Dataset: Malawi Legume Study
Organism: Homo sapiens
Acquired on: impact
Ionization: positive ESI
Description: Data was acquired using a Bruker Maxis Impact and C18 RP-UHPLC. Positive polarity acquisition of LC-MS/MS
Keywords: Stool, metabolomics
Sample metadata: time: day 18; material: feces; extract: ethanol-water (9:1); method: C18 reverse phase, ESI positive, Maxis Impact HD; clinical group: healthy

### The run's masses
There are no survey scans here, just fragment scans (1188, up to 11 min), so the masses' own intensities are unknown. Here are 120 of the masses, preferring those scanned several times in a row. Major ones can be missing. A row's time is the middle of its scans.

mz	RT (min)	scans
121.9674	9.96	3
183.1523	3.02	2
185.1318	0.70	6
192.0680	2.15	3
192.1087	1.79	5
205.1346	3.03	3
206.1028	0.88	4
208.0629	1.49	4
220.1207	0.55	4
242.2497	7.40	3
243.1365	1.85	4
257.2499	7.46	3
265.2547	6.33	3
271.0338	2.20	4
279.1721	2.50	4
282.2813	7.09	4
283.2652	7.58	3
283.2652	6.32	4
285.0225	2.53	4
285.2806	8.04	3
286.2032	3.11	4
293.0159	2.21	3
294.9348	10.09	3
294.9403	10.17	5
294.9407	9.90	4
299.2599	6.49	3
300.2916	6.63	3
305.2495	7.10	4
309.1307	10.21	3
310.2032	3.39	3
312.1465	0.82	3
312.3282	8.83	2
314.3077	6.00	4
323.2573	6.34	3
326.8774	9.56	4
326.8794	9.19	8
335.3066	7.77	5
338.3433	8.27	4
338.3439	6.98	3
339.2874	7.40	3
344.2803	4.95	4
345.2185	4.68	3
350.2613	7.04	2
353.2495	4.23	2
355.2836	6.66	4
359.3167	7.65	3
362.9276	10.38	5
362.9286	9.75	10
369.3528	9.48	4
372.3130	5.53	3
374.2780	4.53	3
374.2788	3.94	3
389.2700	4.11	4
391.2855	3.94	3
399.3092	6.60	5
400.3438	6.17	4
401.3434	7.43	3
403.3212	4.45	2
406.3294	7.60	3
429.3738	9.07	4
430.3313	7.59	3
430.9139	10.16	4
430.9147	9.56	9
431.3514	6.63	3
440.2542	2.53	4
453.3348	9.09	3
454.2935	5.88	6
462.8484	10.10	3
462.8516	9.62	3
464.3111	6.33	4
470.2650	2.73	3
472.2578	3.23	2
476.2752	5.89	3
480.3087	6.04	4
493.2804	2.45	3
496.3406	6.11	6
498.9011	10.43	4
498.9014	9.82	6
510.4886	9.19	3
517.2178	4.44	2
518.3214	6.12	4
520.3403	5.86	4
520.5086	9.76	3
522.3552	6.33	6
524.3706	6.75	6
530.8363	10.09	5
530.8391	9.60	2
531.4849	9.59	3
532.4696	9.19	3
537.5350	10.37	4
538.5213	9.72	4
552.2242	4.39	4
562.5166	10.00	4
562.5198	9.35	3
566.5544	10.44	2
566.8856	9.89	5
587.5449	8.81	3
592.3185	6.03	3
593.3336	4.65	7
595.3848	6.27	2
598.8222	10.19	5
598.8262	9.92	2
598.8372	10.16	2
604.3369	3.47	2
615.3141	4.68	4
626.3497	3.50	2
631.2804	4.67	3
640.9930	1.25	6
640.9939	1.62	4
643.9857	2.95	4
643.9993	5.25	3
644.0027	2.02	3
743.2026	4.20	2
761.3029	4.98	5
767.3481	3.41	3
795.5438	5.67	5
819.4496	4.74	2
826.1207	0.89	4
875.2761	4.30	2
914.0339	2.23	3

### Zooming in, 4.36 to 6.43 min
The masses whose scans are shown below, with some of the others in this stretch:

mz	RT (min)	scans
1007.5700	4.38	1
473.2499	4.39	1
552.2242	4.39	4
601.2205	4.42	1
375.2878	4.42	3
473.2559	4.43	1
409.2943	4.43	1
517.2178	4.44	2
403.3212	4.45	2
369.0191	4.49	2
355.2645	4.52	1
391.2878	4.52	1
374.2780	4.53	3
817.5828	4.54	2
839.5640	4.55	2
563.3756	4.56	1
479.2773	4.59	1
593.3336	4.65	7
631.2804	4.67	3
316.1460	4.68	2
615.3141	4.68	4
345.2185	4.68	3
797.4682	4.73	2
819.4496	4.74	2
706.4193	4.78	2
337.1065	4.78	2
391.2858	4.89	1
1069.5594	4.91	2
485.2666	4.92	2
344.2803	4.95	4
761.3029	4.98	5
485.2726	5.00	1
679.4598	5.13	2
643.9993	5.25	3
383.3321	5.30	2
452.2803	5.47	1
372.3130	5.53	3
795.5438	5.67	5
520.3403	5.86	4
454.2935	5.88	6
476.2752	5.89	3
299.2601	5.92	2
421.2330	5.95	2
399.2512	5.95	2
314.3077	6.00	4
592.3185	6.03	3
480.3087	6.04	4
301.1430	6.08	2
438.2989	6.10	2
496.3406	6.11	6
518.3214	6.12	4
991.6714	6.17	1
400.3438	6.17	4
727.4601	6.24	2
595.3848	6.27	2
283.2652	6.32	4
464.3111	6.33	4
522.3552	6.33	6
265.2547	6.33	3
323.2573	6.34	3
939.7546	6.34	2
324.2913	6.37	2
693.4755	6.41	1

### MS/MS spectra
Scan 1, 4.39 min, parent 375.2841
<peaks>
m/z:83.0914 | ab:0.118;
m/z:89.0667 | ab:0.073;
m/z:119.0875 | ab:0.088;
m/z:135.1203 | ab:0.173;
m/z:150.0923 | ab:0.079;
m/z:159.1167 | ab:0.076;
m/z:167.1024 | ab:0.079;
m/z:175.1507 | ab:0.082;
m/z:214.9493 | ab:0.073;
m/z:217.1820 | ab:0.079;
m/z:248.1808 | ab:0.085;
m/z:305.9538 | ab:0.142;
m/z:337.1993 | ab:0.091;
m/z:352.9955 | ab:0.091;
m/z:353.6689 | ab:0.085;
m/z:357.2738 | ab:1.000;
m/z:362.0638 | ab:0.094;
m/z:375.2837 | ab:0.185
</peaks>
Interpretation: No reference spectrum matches. Ranked ion formulas (unconfirmed): C19H39N2O5+ 0.52. Top candidate: [M+H]+ of C19H38N2O5. If C19H39N2O5+: peaks explained: 357.2738 C19H37N2O4+, 167.1024 C5H15N2O4+, 159.1167 C12H15+, 150.0923 C9H12NO+. Mass differences fit H2O to 357.2738.

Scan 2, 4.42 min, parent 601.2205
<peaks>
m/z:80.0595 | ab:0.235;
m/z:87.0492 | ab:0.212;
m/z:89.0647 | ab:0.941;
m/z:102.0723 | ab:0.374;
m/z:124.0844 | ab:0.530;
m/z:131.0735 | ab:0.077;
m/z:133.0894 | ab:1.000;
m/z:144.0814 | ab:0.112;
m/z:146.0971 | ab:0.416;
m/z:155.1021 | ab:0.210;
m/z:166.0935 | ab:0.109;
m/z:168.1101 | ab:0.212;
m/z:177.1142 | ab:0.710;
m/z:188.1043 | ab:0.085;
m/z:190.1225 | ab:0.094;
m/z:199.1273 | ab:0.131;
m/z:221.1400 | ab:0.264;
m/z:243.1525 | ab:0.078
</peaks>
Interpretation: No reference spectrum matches. No confident formula. Small ions: 146.0971 C10H12N+, 144.0814 C10H10N+.

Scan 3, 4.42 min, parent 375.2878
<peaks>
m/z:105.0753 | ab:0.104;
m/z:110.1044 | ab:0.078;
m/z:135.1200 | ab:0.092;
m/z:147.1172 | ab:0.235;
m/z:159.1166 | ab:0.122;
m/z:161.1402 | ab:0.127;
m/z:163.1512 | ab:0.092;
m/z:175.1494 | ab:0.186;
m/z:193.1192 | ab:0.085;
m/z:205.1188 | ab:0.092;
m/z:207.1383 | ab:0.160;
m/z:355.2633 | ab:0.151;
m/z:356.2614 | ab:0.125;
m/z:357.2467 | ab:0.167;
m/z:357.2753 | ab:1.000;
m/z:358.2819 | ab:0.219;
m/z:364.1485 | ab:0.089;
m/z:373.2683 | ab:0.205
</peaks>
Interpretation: Best ion formula, uncertain: C24H39O3+.

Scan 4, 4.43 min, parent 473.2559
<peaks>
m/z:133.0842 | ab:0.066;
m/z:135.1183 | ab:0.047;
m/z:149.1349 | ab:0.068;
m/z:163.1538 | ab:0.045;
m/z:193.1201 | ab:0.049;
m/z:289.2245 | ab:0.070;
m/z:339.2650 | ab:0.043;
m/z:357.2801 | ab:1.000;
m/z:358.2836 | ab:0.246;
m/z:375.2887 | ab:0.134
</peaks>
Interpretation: Likely formula C24H40O7S ([M+H]+, ion C24H41O7S+). A better scan would help confirm this. Estimated probability 0.75.
Chance of each structure for C24H40O7S [M+H]+:
Chenodeoxycholic acid sulfate, CC(CCC(=O)O)C1CCC2C3C(OS(=O)(=O)O)CC4CC(O)CCC4(C)C3CCC12C 0.09
Ursodeoxycholic acid 3-sulfate, CC(CCC(=O)O)C1CCC2C3C(O)CC4CC(OS(=O)(=O)O)CCC4(C)C3CCC12C 0.06
something else 0.85
Peak formulas, by exact mass:
357.2801 C21H41O2S+
375.2887 C24H39O3+ (H2O4S lost)

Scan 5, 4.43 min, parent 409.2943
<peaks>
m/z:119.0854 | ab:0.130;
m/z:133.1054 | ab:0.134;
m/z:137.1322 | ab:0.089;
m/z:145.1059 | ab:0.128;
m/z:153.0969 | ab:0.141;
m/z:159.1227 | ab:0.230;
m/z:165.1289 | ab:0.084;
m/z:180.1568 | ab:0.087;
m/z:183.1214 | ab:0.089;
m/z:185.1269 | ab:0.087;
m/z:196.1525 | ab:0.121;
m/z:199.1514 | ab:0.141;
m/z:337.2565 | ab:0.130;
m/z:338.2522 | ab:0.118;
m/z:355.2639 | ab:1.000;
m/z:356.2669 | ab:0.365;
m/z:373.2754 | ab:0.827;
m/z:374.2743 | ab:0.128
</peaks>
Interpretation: [M+H]+ of C24H40O5; a weak lead is Muricholic acid, CC(CCC(=O)O)C1CCC2C3C(O)C(O)C4CC(O)CCC4(C)C3CCC12C or something close to it. Estimated probability 0.56. Class: Steroids and steroid derivatives.
Chance of each structure for C24H40O5 [M+H]+:
Muricholic acid, CC(CCC(=O)O)C1CCC2C3C(O)C(O)C4CC(O)CCC4(C)C3CCC12C 0.36
something else 0.64
Peak formulas, by exact mass:
119.0854 C9H11+
137.1322 C10H17+
355.2639 C24H35O2+ (3 H2O lost)
373.2754 C24H37O3+ (2 H2O lost)

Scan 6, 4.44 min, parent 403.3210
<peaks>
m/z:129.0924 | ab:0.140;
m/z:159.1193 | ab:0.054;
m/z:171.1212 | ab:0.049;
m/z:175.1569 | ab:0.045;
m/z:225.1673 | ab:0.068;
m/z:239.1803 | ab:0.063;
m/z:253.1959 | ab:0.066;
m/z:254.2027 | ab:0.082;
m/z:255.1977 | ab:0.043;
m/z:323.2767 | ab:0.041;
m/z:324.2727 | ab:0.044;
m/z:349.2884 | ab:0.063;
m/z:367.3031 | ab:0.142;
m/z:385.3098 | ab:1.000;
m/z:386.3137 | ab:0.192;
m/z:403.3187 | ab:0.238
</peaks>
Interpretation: Ion formula C26H43O3+; adduct and structure open. A better scan would help confirm this. Estimated probability 0.94.
Peak formulas, by exact mass:
129.0924 C7H13O2+
349.2884 C26H37+ (3 H2O lost)
385.3098 C26H41O2+ (H2O lost)
403.3187 C26H43O3+ (precursor)

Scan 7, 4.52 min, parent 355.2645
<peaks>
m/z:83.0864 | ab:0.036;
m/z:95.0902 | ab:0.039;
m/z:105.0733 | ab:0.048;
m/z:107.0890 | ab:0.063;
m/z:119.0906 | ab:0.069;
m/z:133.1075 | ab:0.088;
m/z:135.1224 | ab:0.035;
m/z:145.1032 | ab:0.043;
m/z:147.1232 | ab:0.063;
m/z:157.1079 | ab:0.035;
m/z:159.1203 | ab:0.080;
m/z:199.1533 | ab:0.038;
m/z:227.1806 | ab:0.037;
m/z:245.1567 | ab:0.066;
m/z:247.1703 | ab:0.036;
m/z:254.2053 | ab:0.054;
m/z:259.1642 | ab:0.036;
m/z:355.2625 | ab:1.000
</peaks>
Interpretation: Best ion formula, uncertain: C24H35O2+.

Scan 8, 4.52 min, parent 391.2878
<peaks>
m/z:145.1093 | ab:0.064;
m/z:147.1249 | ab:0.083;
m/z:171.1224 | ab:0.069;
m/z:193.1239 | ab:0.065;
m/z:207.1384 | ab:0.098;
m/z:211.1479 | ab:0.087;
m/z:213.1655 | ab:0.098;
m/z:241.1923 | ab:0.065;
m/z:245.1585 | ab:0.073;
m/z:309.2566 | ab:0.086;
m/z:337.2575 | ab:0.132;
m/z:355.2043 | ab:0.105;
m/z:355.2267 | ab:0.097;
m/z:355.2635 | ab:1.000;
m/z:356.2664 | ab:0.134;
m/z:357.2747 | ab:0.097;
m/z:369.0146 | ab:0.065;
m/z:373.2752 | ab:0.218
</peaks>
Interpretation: Ion formula C24H39O4+; adduct and structure open. A better scan would help confirm this. Estimated probability 0.93.
Peak formulas, by exact mass:
193.1239 C12H17O2+
207.1384 C13H19O2+
211.1479 C16H19+
213.1655 C16H21+
309.2566 C23H33+
355.2635 C24H35O2+ (2 H2O lost)
373.2752 C24H37O3+ (H2O lost)

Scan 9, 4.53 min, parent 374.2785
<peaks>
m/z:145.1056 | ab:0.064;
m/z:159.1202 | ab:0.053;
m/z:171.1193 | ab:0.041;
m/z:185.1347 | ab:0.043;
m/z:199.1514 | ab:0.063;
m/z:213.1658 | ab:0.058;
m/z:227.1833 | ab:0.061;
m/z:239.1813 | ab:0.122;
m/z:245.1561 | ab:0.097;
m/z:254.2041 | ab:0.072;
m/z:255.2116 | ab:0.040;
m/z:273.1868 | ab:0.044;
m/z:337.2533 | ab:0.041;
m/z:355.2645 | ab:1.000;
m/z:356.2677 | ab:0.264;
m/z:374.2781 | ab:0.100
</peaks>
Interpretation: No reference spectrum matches. Ranked ion formulas (unconfirmed): C22H36N3O2+ 0.33.

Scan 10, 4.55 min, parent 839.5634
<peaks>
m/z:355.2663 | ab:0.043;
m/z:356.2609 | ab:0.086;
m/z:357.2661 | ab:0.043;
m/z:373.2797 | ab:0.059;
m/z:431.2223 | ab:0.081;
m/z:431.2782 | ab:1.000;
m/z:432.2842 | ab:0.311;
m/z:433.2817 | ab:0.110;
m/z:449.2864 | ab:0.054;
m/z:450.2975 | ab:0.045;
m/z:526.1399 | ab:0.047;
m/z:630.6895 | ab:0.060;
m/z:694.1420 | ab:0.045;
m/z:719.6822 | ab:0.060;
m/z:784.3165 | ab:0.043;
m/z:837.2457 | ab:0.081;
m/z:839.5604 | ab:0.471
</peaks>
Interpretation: Ion formula C48H80NaO10+; adduct and structure open. A better scan would help confirm this. Estimated probability 0.98.
Peak formulas, by exact mass:
357.2661 C20H37O5+
839.5604 C48H80NaO10+ (precursor)

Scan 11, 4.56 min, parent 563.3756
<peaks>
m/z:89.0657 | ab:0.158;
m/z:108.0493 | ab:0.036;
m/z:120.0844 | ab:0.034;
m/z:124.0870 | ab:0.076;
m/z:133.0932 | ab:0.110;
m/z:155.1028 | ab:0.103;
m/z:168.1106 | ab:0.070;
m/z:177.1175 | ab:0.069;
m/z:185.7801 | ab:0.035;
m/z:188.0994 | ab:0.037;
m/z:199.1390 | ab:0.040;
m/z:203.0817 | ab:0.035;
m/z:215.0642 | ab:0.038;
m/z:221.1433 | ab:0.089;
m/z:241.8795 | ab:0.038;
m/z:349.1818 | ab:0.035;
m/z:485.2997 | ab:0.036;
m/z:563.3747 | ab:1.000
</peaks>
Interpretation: Ion formula C27H56NaO10+; adduct and structure open. This ion alone may not settle the call.

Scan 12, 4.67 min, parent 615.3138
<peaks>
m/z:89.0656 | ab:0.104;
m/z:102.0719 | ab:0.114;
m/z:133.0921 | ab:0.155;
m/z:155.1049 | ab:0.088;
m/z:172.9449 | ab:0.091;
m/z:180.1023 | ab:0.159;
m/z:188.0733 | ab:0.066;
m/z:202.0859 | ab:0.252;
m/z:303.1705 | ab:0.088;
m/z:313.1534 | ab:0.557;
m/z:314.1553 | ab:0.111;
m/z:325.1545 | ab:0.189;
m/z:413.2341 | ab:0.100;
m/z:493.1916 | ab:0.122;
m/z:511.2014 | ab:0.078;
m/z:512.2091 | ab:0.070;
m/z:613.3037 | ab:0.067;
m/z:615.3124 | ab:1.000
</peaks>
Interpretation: Best ion formula, uncertain: C33H44N4NaO6+. Estimated probability 0.68. Class: Tetrapyrroles and derivatives.
Chance of each structure for C33H44N4O6 [M+Na]+:
Urobilinogen, CCC1=C(C)C(Cc2[nH]c(Cc3[nH]c(CC4NC(=O)C(C)=C4CC)c(C)c3CCC(=O)O)c(CCC(=O)O)c2C)NC1=O 0.46
something else 0.54
Peak formulas, by exact mass:
155.1049 C7H16NaO2+
180.1023 C10H14NO2+
202.0859 C12H12NO2+
615.3124 C33H44N4NaO6+ (precursor)

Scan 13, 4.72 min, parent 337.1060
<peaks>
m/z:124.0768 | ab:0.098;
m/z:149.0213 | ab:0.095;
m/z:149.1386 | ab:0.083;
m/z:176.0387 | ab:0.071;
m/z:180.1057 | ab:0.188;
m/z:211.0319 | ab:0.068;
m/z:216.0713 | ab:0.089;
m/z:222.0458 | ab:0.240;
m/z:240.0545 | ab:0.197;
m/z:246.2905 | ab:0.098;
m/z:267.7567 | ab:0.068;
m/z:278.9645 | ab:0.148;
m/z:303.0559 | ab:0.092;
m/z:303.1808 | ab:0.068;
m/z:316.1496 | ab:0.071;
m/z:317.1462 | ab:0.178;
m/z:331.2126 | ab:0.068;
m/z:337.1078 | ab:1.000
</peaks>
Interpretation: Ion formula C18H18NaO5+; adduct and structure open. This ion alone may not settle the call.

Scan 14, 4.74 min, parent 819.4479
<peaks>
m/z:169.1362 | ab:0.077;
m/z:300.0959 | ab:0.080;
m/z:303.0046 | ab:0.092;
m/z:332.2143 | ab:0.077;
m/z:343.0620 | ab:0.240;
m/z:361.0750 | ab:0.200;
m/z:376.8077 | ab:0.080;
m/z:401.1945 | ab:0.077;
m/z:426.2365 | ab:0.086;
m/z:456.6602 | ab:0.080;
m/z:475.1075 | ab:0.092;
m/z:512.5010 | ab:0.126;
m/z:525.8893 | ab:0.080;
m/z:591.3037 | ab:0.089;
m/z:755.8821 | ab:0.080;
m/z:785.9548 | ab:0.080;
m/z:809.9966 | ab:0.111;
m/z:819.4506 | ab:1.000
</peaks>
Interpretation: Best ion formula, uncertain: C42H68NaO14+.

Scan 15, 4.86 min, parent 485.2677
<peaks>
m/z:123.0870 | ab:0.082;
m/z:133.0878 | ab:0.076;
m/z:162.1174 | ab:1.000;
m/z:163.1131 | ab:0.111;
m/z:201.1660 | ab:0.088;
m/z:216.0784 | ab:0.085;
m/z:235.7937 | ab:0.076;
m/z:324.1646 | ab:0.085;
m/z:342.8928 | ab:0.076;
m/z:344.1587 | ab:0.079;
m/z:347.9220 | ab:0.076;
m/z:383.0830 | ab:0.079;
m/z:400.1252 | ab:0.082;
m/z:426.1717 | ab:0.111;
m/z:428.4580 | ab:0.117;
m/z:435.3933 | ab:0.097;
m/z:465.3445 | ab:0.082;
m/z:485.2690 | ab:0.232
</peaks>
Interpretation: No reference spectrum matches. No confident formula. Small ions: 163.1131 C11H15O+.

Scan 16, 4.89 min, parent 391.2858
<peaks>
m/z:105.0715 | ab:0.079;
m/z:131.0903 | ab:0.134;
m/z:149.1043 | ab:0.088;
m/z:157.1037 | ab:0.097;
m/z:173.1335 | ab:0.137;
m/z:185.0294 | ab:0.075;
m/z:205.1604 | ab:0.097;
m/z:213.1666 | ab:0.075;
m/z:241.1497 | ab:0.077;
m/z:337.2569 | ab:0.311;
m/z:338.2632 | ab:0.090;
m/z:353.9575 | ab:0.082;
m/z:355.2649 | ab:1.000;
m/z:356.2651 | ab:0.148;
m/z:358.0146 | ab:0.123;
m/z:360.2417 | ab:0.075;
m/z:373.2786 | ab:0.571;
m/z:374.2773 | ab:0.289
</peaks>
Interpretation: Ion formula C24H39O4+; adduct and structure open.

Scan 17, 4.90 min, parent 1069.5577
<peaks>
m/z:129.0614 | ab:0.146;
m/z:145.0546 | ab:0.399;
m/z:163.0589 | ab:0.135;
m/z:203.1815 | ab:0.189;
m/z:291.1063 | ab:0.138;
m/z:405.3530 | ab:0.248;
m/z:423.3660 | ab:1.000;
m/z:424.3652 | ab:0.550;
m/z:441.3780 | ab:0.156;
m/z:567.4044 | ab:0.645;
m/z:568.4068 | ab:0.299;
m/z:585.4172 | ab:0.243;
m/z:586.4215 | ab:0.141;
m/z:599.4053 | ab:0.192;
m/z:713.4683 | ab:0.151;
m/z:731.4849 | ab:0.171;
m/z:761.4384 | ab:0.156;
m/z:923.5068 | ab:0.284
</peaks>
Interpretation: Ion formula C54H85O21+; adduct and structure open.

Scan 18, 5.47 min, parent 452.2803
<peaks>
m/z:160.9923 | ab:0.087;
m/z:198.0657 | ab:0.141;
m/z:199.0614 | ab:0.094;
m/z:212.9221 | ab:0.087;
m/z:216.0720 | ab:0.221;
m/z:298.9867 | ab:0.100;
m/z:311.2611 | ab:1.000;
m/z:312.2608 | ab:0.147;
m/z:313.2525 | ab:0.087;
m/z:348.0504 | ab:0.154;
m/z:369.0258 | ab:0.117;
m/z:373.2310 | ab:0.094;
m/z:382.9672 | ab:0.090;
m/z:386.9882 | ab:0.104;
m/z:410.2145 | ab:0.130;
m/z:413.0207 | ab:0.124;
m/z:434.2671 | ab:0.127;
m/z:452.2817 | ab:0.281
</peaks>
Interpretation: Ion formula C21H43NO7P+; adduct and structure open. A better scan would help confirm this.

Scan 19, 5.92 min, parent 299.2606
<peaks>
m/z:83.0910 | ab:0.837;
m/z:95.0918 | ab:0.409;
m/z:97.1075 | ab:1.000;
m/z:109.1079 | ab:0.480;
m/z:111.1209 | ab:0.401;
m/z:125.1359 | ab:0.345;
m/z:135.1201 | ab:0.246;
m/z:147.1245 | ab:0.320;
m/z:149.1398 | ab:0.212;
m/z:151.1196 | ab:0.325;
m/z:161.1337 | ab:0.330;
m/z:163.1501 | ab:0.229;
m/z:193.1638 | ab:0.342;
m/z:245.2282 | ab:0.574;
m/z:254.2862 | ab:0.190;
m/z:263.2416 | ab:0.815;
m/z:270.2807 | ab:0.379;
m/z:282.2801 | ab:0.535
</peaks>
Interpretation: Best ion formula, uncertain: C18H35O3+. A better scan would help confirm this. Some main peaks are unassigned, so the spectrum may be mixed.

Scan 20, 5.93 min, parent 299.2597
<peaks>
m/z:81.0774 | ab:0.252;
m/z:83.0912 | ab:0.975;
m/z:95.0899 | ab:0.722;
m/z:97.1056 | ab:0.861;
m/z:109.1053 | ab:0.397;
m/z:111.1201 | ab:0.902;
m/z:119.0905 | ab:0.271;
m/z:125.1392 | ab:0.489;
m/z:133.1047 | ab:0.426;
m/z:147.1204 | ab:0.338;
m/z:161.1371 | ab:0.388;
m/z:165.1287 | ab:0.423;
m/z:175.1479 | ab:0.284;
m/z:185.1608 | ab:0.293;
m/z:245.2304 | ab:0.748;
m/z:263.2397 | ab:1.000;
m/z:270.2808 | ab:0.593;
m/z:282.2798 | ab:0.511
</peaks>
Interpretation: Best ion formula, uncertain: C18H35O3+. Some main peaks are unassigned, so the spectrum may be mixed.

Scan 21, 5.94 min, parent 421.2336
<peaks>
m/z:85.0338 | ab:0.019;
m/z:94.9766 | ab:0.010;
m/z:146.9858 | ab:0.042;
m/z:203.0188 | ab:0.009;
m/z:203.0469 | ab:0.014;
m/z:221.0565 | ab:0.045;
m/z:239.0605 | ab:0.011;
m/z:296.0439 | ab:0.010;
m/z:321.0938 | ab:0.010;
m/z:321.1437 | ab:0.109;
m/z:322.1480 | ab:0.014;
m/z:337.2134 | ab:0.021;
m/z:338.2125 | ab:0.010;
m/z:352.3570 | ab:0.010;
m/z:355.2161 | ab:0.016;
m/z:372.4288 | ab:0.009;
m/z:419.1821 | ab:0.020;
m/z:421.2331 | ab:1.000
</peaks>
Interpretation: Tentatively Tri(butoxyethyl)phosphate, CCCCOCCOP(=O)(OCCOCCCC)OCCOCCCC (C18H39O7P, [M+Na]+).

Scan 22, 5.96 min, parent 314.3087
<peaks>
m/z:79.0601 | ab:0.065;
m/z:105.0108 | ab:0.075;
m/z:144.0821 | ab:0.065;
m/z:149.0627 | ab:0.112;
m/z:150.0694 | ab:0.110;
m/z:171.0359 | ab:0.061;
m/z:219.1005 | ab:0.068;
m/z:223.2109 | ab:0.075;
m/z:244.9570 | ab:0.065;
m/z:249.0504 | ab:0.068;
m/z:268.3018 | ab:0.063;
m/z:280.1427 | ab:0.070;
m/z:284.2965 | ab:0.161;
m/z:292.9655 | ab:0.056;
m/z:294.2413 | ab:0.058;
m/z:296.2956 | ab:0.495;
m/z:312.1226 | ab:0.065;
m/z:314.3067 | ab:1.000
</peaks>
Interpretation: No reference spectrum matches. No confident formula. Mass differences fit CH2O to 284.2965, CH2O2 to 268.3018.

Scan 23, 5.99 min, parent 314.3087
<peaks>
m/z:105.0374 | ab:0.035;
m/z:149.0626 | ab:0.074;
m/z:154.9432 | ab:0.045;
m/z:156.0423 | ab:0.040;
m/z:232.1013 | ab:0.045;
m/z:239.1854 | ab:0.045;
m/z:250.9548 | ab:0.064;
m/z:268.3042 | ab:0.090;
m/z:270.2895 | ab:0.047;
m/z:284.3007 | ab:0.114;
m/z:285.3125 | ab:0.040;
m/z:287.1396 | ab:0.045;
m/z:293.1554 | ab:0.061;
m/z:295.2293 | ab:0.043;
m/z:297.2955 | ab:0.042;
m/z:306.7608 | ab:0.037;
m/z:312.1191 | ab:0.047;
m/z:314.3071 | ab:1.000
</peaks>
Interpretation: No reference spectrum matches. No confident formula. Mass differences fit CH2O2 to 268.3042.

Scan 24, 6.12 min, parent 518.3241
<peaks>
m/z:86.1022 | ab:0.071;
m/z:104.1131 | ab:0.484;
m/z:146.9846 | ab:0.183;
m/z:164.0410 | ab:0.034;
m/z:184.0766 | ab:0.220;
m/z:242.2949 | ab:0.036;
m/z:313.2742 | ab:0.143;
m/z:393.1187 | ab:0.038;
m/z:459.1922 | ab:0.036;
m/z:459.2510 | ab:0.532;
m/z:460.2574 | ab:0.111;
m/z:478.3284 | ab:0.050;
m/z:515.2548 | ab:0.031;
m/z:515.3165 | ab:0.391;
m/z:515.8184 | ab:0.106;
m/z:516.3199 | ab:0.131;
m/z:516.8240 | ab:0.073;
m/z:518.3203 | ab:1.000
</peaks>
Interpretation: Likely the lipid LPC 16:0 (C24H50NO7P, [M+Na]+).

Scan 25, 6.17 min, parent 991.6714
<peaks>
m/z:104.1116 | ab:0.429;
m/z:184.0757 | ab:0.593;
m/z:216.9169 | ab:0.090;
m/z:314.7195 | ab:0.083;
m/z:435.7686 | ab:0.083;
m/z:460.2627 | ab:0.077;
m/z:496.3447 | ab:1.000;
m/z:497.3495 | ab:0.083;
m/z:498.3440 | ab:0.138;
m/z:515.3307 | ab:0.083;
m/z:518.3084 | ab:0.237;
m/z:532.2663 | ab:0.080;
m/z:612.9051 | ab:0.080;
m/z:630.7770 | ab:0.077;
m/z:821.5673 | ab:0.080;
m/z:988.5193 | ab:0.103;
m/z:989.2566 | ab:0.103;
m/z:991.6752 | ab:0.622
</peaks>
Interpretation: Elutes with scan 24, and the two masses fit one molecule, C24H50NO7P, as [M+Na]+ there and [2M+H]+ here. The ion is then C48H101N2O14P2+.
Peak formulas, by exact mass:
184.0757 C12H10NO+
991.6752 C48H101N2O14P2+ (precursor)

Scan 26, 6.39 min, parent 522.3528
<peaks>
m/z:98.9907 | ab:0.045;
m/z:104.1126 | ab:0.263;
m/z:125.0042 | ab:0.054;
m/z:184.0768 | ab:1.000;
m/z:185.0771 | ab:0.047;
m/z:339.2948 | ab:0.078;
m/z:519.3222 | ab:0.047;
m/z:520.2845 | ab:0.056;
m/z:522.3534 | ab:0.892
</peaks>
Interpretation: Best ion formula, uncertain: C26H53NO7P+. Estimated probability 0.58. Class: Glycerophospholipids.
Peak formulas, by exact mass:
184.0768 C12H10NO+
522.3534 C26H53NO7P+ (precursor)

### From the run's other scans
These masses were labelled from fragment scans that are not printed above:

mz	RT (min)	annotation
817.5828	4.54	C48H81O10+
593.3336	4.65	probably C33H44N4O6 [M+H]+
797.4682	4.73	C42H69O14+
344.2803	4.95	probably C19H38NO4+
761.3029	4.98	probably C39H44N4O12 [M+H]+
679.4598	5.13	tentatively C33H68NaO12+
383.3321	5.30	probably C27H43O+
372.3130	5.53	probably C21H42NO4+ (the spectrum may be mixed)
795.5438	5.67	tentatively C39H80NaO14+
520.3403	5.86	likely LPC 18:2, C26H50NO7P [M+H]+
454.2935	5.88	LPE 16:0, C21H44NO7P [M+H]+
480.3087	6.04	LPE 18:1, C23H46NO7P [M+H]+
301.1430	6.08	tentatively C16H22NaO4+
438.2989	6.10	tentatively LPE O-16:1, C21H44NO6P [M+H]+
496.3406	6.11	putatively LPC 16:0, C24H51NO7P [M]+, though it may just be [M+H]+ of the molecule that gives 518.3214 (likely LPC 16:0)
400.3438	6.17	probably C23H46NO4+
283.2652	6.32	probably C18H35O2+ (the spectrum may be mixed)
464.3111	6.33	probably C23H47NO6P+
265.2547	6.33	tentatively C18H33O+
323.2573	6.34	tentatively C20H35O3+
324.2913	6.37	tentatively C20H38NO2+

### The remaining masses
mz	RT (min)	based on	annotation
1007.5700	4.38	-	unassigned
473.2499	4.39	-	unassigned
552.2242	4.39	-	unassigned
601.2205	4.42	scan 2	unassigned
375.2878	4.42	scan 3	tentatively C24H39O3+
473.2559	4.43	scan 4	probably C24H40O7S [M+H]+
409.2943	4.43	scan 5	tentatively Muricholic acid or an isomer, C24H40O5 [M+H]+
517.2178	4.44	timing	probably [M+2Na-H]+ of the molecule that gives 473.2559 (C24H40O7S)
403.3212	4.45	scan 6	probably C26H43O3+
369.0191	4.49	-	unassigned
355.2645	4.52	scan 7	tentatively C24H35O2+
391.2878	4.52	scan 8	probably C24H39O4+
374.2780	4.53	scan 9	unassigned
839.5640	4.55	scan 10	probably C48H80NaO10+
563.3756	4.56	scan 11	probably C27H56NaO10+
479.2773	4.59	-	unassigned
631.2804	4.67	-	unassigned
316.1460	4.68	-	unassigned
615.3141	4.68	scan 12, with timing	probably [M+Na]+ of the molecule that gives 593.3336 (C33H44N4O6)
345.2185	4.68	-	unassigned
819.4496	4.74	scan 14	tentatively C42H68NaO14+
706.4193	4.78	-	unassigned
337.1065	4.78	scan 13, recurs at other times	probably C18H18NaO5+ (perhaps background, or a peak's tail)
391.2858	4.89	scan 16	probably C24H39O4+
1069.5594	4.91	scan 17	probably C54H85O21+
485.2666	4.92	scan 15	unassigned
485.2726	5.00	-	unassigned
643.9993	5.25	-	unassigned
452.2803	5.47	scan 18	probably C21H43NO7P+
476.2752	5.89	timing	probably [M+Na]+ of the molecule that gives 454.2935 (LPE 16:0)
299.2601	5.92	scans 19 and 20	tentatively C18H35O3+ (the spectrum may be mixed)
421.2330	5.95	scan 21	tentatively Tri(butoxyethyl)phosphate, C18H39O7P [M+Na]+, usually a lab contaminant
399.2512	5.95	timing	probably [M+H]+ of the molecule that gives 421.2330 (tentatively Tri(butoxyethyl)phosphate), usually a lab contaminant
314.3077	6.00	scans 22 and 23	unassigned
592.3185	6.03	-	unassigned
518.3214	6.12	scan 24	likely LPC 16:0, C24H50NO7P [M+Na]+
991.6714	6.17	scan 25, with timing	probably [2M+H]+ of the molecule that gives 518.3214 (likely LPC 16:0)
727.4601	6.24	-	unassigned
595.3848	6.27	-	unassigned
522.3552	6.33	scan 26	tentatively C26H53NO7P+
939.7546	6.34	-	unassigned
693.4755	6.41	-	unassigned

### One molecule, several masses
- At 4.43 min, 2 masses probably come from one molecule, C24H40O7S: 473.2559 [M+H]+ and 517.2178 [M+2Na-H]+.
- At 4.65 min, 2 masses probably come from one molecule, C33H44N4O6: 593.3336 [M+H]+ and 615.3141 [M+Na]+.
- At 5.88 min, 2 masses probably come from one molecule, LPE 16:0 (C21H44NO7P): 454.2935 [M+H]+ and 476.2752 [M+Na]+.
- At 5.95 min, 2 masses probably come from one molecule, tentatively Tri(butoxyethyl)phosphate (C18H39O7P), usually a lab contaminant: 421.2330 [M+Na]+ and 399.2512 [M+H]+.
- At 6.12 min, 2 masses probably come from one molecule, likely LPC 16:0 (C24H50NO7P): 518.3214 [M+Na]+ and 991.6714 [2M+H]+.